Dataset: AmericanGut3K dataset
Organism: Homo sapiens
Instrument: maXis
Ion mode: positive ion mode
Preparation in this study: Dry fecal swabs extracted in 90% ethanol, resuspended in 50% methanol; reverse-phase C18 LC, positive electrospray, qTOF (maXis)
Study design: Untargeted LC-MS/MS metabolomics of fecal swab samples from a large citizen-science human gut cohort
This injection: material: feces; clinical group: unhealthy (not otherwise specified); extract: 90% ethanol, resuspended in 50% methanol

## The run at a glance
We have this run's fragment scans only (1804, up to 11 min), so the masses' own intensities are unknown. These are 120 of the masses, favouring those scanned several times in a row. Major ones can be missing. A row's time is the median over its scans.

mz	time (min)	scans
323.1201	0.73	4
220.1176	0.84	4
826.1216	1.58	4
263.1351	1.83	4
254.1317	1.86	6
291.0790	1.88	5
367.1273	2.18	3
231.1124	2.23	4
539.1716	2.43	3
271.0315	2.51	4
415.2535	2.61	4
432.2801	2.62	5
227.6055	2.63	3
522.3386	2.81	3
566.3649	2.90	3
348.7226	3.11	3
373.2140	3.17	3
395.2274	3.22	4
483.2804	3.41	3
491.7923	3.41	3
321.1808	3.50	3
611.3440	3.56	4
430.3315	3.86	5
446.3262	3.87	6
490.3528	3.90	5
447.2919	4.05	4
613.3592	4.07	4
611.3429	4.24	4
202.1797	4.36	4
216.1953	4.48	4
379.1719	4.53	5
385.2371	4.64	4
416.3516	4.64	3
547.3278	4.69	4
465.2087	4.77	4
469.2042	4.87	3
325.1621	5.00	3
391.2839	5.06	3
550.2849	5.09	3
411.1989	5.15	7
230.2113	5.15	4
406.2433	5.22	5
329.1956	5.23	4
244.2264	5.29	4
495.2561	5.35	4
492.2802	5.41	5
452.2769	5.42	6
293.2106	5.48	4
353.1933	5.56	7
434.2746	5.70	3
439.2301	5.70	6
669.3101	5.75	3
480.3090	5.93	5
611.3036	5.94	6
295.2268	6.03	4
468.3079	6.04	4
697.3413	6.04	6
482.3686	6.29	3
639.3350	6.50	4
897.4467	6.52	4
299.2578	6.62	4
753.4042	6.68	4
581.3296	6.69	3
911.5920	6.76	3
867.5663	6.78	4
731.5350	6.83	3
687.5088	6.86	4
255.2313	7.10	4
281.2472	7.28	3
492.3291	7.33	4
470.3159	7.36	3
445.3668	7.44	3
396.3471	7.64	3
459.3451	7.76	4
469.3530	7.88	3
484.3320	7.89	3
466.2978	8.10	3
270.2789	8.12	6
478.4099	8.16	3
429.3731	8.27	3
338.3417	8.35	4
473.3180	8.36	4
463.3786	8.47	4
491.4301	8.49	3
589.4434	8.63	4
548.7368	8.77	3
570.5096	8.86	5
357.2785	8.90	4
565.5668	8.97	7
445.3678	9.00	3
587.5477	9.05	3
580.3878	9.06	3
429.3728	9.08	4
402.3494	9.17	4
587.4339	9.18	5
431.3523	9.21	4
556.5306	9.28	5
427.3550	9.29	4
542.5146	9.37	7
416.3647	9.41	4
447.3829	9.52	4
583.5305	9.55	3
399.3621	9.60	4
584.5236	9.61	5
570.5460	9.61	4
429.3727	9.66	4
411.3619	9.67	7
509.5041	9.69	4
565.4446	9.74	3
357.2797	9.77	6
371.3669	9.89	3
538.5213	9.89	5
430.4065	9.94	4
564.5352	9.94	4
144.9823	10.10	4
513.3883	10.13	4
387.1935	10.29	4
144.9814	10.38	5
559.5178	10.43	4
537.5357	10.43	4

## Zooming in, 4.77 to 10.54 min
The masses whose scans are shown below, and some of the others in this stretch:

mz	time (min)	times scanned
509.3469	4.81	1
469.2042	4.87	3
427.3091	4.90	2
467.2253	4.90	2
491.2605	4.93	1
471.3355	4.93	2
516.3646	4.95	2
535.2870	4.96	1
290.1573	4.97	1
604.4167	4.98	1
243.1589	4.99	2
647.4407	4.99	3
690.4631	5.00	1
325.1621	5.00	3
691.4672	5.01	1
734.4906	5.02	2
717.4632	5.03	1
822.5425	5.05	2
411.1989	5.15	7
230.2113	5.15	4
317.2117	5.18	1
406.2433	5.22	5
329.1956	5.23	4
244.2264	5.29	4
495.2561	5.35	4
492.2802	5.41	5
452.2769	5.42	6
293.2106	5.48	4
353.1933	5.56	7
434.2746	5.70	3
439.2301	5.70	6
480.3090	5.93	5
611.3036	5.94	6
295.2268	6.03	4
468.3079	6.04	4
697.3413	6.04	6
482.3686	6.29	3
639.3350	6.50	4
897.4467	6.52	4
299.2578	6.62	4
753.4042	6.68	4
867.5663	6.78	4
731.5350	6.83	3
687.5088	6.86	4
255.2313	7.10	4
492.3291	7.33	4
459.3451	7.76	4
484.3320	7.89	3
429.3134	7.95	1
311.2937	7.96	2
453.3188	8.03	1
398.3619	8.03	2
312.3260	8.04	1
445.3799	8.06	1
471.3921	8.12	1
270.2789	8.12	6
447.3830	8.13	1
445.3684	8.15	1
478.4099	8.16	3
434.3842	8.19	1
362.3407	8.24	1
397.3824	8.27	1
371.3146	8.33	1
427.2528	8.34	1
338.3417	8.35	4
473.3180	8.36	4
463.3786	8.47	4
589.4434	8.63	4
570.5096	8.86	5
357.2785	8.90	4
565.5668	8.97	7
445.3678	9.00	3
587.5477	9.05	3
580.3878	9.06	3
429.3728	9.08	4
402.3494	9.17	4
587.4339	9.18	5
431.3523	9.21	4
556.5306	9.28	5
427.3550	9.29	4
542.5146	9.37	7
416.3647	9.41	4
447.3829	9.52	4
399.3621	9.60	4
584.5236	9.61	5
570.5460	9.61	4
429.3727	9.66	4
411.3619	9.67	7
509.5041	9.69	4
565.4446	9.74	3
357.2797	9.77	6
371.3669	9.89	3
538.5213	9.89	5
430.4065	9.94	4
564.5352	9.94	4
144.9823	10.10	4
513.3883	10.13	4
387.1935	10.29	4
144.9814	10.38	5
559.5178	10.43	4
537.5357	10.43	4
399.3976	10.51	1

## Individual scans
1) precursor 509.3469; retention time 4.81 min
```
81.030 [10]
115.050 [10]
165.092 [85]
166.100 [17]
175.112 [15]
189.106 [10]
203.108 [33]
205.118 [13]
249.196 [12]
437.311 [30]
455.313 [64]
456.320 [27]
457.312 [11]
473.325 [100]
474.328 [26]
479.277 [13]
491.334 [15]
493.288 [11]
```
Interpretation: The ion is C29H49O7+.

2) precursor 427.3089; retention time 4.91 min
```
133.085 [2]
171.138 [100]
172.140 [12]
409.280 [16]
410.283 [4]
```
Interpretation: By mass alone: 171.138 C10H19O2+. Tentative formulas, best first: C22H43N4O2S+ 0.23. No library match.

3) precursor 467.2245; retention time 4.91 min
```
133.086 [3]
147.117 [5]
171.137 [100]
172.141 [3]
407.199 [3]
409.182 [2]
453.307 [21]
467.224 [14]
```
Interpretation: Tentative composition C22H36NaO9+. This scan alone may not settle the call.
Peak formulas, by exact mass: 467.224 C22H36NaO9+ precursor | 171.137 C10H19O2+

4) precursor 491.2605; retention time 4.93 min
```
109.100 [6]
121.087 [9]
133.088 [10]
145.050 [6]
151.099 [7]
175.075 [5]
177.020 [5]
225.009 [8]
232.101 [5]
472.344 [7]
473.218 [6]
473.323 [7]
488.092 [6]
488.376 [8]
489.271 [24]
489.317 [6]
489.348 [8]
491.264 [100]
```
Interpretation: By mass alone: 145.050 C7H5N4+, 109.100 C8H13+. No formula scored well. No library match.

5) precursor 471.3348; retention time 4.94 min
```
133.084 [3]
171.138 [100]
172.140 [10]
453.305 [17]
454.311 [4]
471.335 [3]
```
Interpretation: By mass alone: 171.138 C10H19O2+. Tentative formulas, best first: C24H47N4O3S+ 0.17. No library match.

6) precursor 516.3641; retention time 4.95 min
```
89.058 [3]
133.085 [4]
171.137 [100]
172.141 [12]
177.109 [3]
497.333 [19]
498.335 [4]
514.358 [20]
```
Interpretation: By mass alone: 171.137 C10H19O2+. Tentative formulas, best first: C26H50N3O7+ 0.18. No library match.

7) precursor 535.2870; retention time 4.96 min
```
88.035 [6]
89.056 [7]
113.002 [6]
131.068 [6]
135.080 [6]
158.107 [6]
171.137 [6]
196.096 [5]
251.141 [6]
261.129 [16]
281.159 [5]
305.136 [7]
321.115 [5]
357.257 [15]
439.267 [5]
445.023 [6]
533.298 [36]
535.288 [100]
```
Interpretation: Tentative composition C27H44NaO9+.

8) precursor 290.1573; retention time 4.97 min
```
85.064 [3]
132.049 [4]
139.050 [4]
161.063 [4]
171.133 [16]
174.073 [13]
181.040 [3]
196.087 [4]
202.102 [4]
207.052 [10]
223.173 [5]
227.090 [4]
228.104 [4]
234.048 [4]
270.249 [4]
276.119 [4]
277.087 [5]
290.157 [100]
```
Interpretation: By mass alone: 139.050 C6H7N2O2+, 85.064 C5H9O+. No formula scored well. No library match.

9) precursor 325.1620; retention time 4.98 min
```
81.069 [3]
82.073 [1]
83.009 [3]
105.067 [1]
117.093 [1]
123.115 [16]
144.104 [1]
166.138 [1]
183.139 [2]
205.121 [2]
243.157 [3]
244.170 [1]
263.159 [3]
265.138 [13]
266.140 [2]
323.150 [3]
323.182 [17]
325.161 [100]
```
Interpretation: Tentative composition C15H26NaO6+. This scan alone may not settle the call.

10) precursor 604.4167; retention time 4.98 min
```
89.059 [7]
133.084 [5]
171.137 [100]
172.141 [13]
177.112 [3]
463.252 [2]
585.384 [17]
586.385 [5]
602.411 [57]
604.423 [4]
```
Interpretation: By mass alone: 171.137 C10H19O2+, 89.059 C4H9O2+. No formula scored well. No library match.

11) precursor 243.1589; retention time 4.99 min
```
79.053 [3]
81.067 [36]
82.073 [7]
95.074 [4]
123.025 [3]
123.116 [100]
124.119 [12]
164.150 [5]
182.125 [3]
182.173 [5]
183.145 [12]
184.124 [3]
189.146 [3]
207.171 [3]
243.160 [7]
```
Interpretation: Ion C13H23O4+, likely [M+H]+ of C13H22O4; structure open. This scan alone may not settle the call.
Peak formulas, by exact mass: 243.160 C13H23O4+ precursor | 123.116 C9H15+

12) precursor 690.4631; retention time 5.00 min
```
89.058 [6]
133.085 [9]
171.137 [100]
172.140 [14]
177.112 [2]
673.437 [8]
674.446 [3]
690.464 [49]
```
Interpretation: Likely CCCCCCCC(=O)OCCOCCOCCOCCOCCOCCOCCOCCOCCOCCOCCOCCO (C32H64O14, [M+NH4]+). Likely class: Fatty Acyls.
Possible structures for C32H64O14 [M+NH4]+ (probability): CCCCCCCC(=O)OCCOCCOCCOCCOCCOCCOCCOCCOCCOCCOCCOCCO (0.78) | something else (0.22)
Peak formulas, by exact mass: 690.464 C32H68NO14+ precursor | 171.137 C10H19O2+ | 133.085 C6H13O3+

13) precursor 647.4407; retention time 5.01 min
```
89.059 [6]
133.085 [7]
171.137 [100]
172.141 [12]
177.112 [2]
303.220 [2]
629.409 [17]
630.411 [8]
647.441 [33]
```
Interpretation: By mass alone: 171.137 C10H19O2+, 133.085 C6H13O3+. Tentative formulas, best first: C40H59N2O5+ 0.83. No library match.

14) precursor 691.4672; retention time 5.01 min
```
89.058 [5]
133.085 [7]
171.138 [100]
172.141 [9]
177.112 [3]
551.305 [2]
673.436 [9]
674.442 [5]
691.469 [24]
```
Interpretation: Tentatively CCCCCCCC(=O)OCCOCCOCCOCCOCCOCCOCCOCCOCCOCCOCCOCCO (C32H64O14, [M+NH4]+). Likely class: Fatty Acyls. What was isolated is the M+1 isotope of that ion.

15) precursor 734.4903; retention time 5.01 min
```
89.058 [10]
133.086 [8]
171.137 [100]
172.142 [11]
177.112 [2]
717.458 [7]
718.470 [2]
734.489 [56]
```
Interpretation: Likely CCCCCCCC(=O)OCCOCCOCCOCCOCCOCCOCCOCCOCCOCCOCCOCCOCCO (C34H68O15, [M+NH4]+).
Possible structures for C34H68O15 [M+NH4]+ (probability): CCCCCCCC(=O)OCCOCCOCCOCCOCCOCCOCCOCCOCCOCCOCCOCCOCCO (0.74) | CCCCC(CC)C(=O)OCCOCCOCCOCCOCCOCCOCCOCCOCCOCCOCCOCCOCCO (0.04) | something else (0.22)
Peak formulas, by exact mass: 734.489 C34H72NO15+ precursor | 717.458 C34H69O15+ loss of NH3 | 171.137 C10H19O2+ | 133.086 C6H13O3+

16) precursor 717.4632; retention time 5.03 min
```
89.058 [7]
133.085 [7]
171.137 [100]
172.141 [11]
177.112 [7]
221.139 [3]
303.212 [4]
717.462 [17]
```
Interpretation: Appears at about the same time as scan 15, and together they fit one molecule, C34H68O15, as [M+NH4]+ there and [M+H]+ here. So this ion is probably C34H69O15+.
Possible structures for C34H68O15 [M+H]+ (probability): CCCCCCCC(=O)OCCOCCOCCOCCOCCOCCOCCOCCOCCOCCOCCOCCOCCO (0.09) | CCCCC(CC)C(=O)OCCOCCOCCOCCOCCOCCOCCOCCOCCOCCOCCOCCOCCO (0.08) | something else (0.83)
Peak formulas, by exact mass: 717.462 C34H69O15+ precursor | 171.137 C10H19O2+ | 133.085 C6H13O3+ | 89.058 C4H9O2+

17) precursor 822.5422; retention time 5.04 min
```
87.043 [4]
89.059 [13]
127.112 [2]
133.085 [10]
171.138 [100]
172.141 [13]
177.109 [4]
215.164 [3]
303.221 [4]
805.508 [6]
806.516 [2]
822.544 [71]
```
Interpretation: By mass alone: 171.138 C10H19O2+, 133.085 C6H13O3+, 89.059 C4H9O2+. No formula scored well. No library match.

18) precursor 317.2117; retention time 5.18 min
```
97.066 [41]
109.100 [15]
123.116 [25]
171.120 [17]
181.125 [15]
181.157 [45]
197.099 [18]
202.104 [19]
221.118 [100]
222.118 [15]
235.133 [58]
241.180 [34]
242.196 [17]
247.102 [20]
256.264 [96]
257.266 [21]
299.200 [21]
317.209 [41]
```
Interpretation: The ion is C20H29O3+. This scan alone may not settle the call.

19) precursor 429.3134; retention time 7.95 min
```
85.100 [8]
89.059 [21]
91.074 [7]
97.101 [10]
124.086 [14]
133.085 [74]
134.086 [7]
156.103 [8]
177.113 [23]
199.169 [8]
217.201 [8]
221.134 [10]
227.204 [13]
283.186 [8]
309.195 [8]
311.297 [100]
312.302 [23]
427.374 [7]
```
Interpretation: By mass alone: 133.085 C6H13O3+, 124.086 C6H10N3+, 97.101 C7H13+, 89.059 C4H9O2+. Possible markers: 133.085 (polyethylene glycol unit), 89.059 (polyethylene glycol unit). No formula scored well. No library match.

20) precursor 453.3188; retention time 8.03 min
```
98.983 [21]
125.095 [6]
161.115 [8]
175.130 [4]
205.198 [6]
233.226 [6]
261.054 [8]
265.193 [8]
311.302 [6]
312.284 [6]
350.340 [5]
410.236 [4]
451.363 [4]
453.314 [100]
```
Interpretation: Tentative composition C24H46NaO6+. This scan alone may not settle the call.

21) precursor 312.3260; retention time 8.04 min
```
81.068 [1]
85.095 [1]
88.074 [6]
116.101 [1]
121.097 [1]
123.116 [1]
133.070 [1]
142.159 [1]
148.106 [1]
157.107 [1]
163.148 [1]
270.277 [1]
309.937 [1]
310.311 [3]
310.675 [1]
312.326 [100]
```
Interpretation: The ion is C20H42NO+. This scan alone may not settle the call.

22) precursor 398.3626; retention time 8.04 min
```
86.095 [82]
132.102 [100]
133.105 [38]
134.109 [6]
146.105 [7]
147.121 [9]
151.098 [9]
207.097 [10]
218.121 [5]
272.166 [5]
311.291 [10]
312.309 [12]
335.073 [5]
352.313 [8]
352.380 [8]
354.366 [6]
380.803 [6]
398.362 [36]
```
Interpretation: Tentatively 4-methyl-2-(octadecanoylamino)pentanoic acid, CCCCCCCCCCCCCCCCCC(=O)NC(CC(C)C)C(=O)O or a related isomer (C24H47NO3, [M+H]+). This scan alone may not settle the call.
Possible structures for C24H47NO3 [M+H]+ (probability): 4-methyl-2-(octadecanoylamino)pentanoic acid, CCCCCCCCCCCCCCCCCC(=O)NC(CC(C)C)C(=O)O (0.31) | 2-(octadecanoylamino)hexanoic acid, CCCCCCCCCCCCCCCCCC(=O)NC(CCCC)C(=O)O (0.12) | 3-methyl-2-(octadecanoylamino)pentanoic acid, CCCCCCCCCCCCCCCCCC(=O)NC(C(=O)O)C(C)CC (0.04) | something else (0.53)
Peak formulas, by exact mass: 398.362 C24H48NO3+ precursor | 132.102 C6H14NO2+ | 86.095 C5H12N+

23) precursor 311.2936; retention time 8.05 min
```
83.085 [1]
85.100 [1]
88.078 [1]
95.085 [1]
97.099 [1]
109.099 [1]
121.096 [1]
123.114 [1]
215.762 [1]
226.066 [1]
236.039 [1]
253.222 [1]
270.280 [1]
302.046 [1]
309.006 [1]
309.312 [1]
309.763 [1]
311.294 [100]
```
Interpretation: Ion C20H39O2+, likely [M+H]+ of C20H38O2; structure open.

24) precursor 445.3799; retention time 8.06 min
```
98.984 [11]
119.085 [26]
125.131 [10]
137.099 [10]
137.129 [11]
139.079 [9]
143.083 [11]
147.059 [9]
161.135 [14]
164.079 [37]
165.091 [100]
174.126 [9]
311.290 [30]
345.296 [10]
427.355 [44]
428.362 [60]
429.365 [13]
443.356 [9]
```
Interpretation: By mass alone: 119.085 C9H11+. No formula scored well. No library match.

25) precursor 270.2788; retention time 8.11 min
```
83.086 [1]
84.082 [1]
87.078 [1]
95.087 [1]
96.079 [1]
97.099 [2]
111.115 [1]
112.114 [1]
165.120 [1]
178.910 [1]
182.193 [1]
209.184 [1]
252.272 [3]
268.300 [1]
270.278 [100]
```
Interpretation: The ion is C17H36NO+.

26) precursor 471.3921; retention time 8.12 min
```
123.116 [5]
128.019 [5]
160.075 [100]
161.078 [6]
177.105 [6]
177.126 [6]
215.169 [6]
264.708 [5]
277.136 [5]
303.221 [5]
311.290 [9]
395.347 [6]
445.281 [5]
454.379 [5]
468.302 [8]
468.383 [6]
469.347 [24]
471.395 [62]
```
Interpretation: Tentatively N-arachinoyl-5-hydroxytryptamide, CCCCCCCCCCCCCCCCCCCC(=O)NCCc1c[nH]c2ccc(O)cc12 or a related isomer (C30H50N2O2, [M+H]+). This scan alone may not settle the call.
Possible structures for C30H50N2O2 [M+H]+ (probability): N-arachinoyl-5-hydroxytryptamide, CCCCCCCCCCCCCCCCCCCC(=O)NCCc1c[nH]c2ccc(O)cc12 (0.35) | CCCCCCCCCCCCCCCCCCCC(=O)NCCc1c[nH]c2c(O)cccc12 (in silico) (0.03) | something else (0.62)
Peak formulas, by exact mass: 471.395 C30H51N2O2+ precursor | 177.126 C12H17O+ | 160.075 C10H10NO+ | 123.116 C9H15+

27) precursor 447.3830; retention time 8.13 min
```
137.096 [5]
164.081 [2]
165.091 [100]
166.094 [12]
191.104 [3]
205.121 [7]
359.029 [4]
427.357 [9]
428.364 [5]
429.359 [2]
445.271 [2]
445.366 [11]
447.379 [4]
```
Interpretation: Tentatively Cc1c(C)c2c(c(C)c1O)CCC(C)(CCCC(C)CC(O)CC(C)CCCC(C)C)O2 or a related isomer (C29H50O3, [M+H]+). Likely class: Prenol lipids.
Peak formulas, by exact mass: 447.379 C29H51O3+ precursor | 205.121 C13H17O2+ | 165.091 C10H13O2+ | 137.096 C9H13O+

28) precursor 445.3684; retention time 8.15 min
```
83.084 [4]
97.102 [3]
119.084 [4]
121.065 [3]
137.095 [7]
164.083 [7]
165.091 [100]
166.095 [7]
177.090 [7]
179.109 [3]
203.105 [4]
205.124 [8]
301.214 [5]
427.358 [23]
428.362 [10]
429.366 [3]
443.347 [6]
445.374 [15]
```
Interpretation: Ion C29H49O3+, likely [M+H]+ of C29H48O3; structure open. Likely class: Prenol lipids.
Possible structures for C29H48O3 [M+H]+ (probability): Cc1c(C)c2c(c(C)c1O)CC(=O)C(C)(CCCC(C)CCCC(C)CCCC(C)C)O2 (0.04) | Cc1c(C)c2c(c(C)c1O)CCC(C)(CCCC(C)CCCC(C)CCCC(C)C=O)O2 (in silico) (0.03) | Cc1c(C)c2c(c(C)c1O)CCC(C)(CCCC(C)CCCC(C)CCCC1(C)CO1)O2 (in silico) (0.03) | something else (0.90)
Peak formulas, by exact mass: 301.214 C20H29O2+ | 203.105 C13H15O2+ | 177.090 C11H13O2+ | 165.091 C10H13O2+ | 137.095 C9H13O+

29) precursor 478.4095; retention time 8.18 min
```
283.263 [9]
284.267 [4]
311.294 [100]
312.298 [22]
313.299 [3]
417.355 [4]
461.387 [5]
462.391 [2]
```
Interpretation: The ion is C26H56NO6+. Much of the strong signal is not assigned to this ion.

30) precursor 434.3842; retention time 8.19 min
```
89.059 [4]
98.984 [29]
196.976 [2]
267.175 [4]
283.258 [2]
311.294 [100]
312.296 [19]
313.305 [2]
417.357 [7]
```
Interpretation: The ion is C24H52NO5+. Much of the strong signal is not assigned to this ion.

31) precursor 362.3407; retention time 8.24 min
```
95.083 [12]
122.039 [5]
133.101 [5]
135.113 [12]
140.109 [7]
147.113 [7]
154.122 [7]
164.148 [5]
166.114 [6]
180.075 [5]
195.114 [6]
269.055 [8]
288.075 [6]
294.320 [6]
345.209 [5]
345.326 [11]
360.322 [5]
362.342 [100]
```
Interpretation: Tentative composition C24H44NO+. This scan alone may not settle the call.

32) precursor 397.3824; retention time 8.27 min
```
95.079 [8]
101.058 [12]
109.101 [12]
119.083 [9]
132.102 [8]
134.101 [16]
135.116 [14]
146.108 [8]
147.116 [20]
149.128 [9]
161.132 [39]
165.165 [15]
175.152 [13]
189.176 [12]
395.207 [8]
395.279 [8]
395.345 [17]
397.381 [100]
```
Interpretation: Tentative composition C29H49+.

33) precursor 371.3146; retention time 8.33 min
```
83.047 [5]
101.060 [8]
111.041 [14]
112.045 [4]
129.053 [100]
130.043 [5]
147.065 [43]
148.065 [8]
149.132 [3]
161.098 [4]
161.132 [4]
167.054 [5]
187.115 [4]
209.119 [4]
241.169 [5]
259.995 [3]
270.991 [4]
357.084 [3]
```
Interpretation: The ion is C22H43O4+. This scan alone may not settle the call.
Peak formulas, by exact mass: 161.132 C12H17+ | 147.065 C6H11O4+ | 129.053 C6H9O3+ | 101.060 C5H9O2+

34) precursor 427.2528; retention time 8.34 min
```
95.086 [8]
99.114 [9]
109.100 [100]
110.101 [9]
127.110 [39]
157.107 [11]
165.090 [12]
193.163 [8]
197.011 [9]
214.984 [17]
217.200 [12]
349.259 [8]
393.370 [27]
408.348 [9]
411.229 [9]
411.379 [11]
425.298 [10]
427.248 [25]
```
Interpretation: No formula scored well. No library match.

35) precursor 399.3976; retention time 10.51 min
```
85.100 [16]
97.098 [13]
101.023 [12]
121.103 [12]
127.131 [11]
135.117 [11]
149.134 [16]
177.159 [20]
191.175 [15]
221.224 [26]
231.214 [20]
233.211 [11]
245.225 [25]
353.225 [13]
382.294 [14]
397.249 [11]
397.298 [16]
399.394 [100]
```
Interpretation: Tentative composition C29H51+.

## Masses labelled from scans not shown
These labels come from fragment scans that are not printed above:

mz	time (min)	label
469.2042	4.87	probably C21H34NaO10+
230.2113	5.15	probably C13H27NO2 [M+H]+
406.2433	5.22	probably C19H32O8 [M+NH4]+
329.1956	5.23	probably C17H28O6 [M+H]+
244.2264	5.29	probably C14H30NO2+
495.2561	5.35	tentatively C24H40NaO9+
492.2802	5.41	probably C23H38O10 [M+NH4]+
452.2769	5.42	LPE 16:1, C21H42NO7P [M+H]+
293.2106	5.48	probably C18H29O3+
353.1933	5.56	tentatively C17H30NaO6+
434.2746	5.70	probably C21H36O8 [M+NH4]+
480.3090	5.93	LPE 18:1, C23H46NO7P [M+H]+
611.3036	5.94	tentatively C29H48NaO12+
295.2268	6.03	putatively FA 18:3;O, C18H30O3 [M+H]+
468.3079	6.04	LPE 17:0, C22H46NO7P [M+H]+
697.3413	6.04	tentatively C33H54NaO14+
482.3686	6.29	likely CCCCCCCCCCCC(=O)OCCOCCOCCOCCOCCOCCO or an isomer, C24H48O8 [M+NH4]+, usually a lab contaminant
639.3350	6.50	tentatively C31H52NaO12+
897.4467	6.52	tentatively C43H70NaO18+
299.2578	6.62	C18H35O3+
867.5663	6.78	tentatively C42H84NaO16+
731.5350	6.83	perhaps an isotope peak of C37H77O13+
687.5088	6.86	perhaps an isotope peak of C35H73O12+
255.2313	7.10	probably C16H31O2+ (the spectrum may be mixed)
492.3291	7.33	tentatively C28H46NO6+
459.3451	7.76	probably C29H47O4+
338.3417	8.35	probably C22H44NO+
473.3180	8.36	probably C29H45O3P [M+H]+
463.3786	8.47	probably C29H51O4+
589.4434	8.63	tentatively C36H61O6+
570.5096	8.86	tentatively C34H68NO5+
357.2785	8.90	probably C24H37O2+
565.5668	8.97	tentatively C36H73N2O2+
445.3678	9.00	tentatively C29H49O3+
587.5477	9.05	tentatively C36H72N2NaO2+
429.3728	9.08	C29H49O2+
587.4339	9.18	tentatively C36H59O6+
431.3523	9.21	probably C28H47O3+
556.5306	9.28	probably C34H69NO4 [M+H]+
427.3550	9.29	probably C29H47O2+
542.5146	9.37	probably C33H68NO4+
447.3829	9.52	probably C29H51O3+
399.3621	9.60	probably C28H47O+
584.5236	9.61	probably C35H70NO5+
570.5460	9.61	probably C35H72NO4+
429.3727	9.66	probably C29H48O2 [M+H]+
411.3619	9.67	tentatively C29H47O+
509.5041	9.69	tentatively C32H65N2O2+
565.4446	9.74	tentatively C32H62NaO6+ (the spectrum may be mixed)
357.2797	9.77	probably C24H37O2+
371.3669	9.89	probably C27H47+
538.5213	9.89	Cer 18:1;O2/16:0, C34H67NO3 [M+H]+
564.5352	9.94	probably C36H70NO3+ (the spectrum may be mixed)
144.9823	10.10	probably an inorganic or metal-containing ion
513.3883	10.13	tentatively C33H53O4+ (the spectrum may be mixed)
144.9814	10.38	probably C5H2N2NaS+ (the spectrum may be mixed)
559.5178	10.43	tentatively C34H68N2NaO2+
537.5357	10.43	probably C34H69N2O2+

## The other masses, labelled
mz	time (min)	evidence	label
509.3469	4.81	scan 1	probably C29H49O7+
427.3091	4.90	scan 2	unassigned
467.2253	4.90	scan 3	tentatively C22H36NaO9+
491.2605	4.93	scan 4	unassigned
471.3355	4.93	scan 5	unassigned
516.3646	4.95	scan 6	unassigned
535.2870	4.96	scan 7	tentatively C27H44NaO9+
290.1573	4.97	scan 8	unassigned
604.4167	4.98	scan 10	unassigned
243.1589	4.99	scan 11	probably C13H22O4 [M+H]+
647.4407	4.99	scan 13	unassigned
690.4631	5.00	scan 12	likely CCCCCCCC(=O)OCCOCCOCCOCCOCCOCCOCCOCCOCCOCCOCCOCCO, C32H64O14 [M+NH4]+, usually a lab contaminant
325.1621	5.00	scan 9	tentatively C15H26NaO6+
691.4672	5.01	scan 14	perhaps an isotope peak of C32H68NO14+
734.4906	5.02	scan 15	likely CCCCCCCC(=O)OCCOCCOCCOCCOCCOCCOCCOCCOCCOCCOCCOCCOCCO, C34H68O15 [M+NH4]+, usually a lab contaminant
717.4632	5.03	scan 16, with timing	probably [M+H]+ of the molecule that gives 734.4906 (C34H68O15), usually a lab contaminant
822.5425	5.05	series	probably a PEG-type polymer or detergent, one of a series 44.026 Da apart in neutral mass
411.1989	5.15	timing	probably [M+Na]+ of the molecule that gives 406.2433 (C19H32O8)
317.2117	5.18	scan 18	probably C20H29O3+
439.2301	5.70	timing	probably [M+Na]+ of the molecule that gives 434.2746 (C21H36O8)
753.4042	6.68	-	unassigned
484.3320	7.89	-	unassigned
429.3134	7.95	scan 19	unassigned
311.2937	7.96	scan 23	probably C20H38O2 [M+H]+
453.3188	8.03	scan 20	tentatively C24H46NaO6+
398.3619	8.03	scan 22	tentatively 4-methyl-2-(octadecanoylamino)pentanoic acid or an isomer, C24H47NO3 [M+H]+
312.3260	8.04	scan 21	probably C20H42NO+
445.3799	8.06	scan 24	unassigned
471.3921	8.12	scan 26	tentatively N-arachinoyl-5-hydroxytryptamide or an isomer, C30H50N2O2 [M+H]+
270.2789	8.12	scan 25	probably C17H36NO+
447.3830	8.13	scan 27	tentatively Cc1c(C)c2c(c(C)c1O)CCC(C)(CCCC(C)CC(O)CC(C)CCCC(C)C)O2 or an isomer, C29H50O3 [M+H]+
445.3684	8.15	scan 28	probably C29H48O3 [M+H]+
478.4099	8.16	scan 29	probably C26H56NO6+ (the spectrum may be mixed)
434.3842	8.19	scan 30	probably C24H52NO5+ (the spectrum may be mixed)
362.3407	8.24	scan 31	tentatively C24H44NO+
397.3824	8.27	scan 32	tentatively C29H49+
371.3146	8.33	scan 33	probably C22H43O4+
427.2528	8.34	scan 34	unassigned
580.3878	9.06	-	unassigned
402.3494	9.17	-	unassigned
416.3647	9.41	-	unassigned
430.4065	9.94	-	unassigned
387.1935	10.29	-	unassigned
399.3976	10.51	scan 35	tentatively C29H51+

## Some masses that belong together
- At 5.02 min, 2 masses probably come from one molecule, likely CCCCCCCC(=O)OCCOCCOCCOCCOCCOCCOCCOCCOCCOCCOCCOCCOCCO (C34H68O15), usually a lab contaminant: 734.4906 [M+NH4]+ and 717.4632 [M+H]+.
- At 5.22 min, 2 masses probably come from one molecule, C19H32O8: 406.2433 [M+NH4]+ and 411.1989 [M+Na]+.
- At 5.70 min, 2 masses probably come from one molecule, C21H36O8: 434.2746 [M+NH4]+ and 439.2301 [M+Na]+.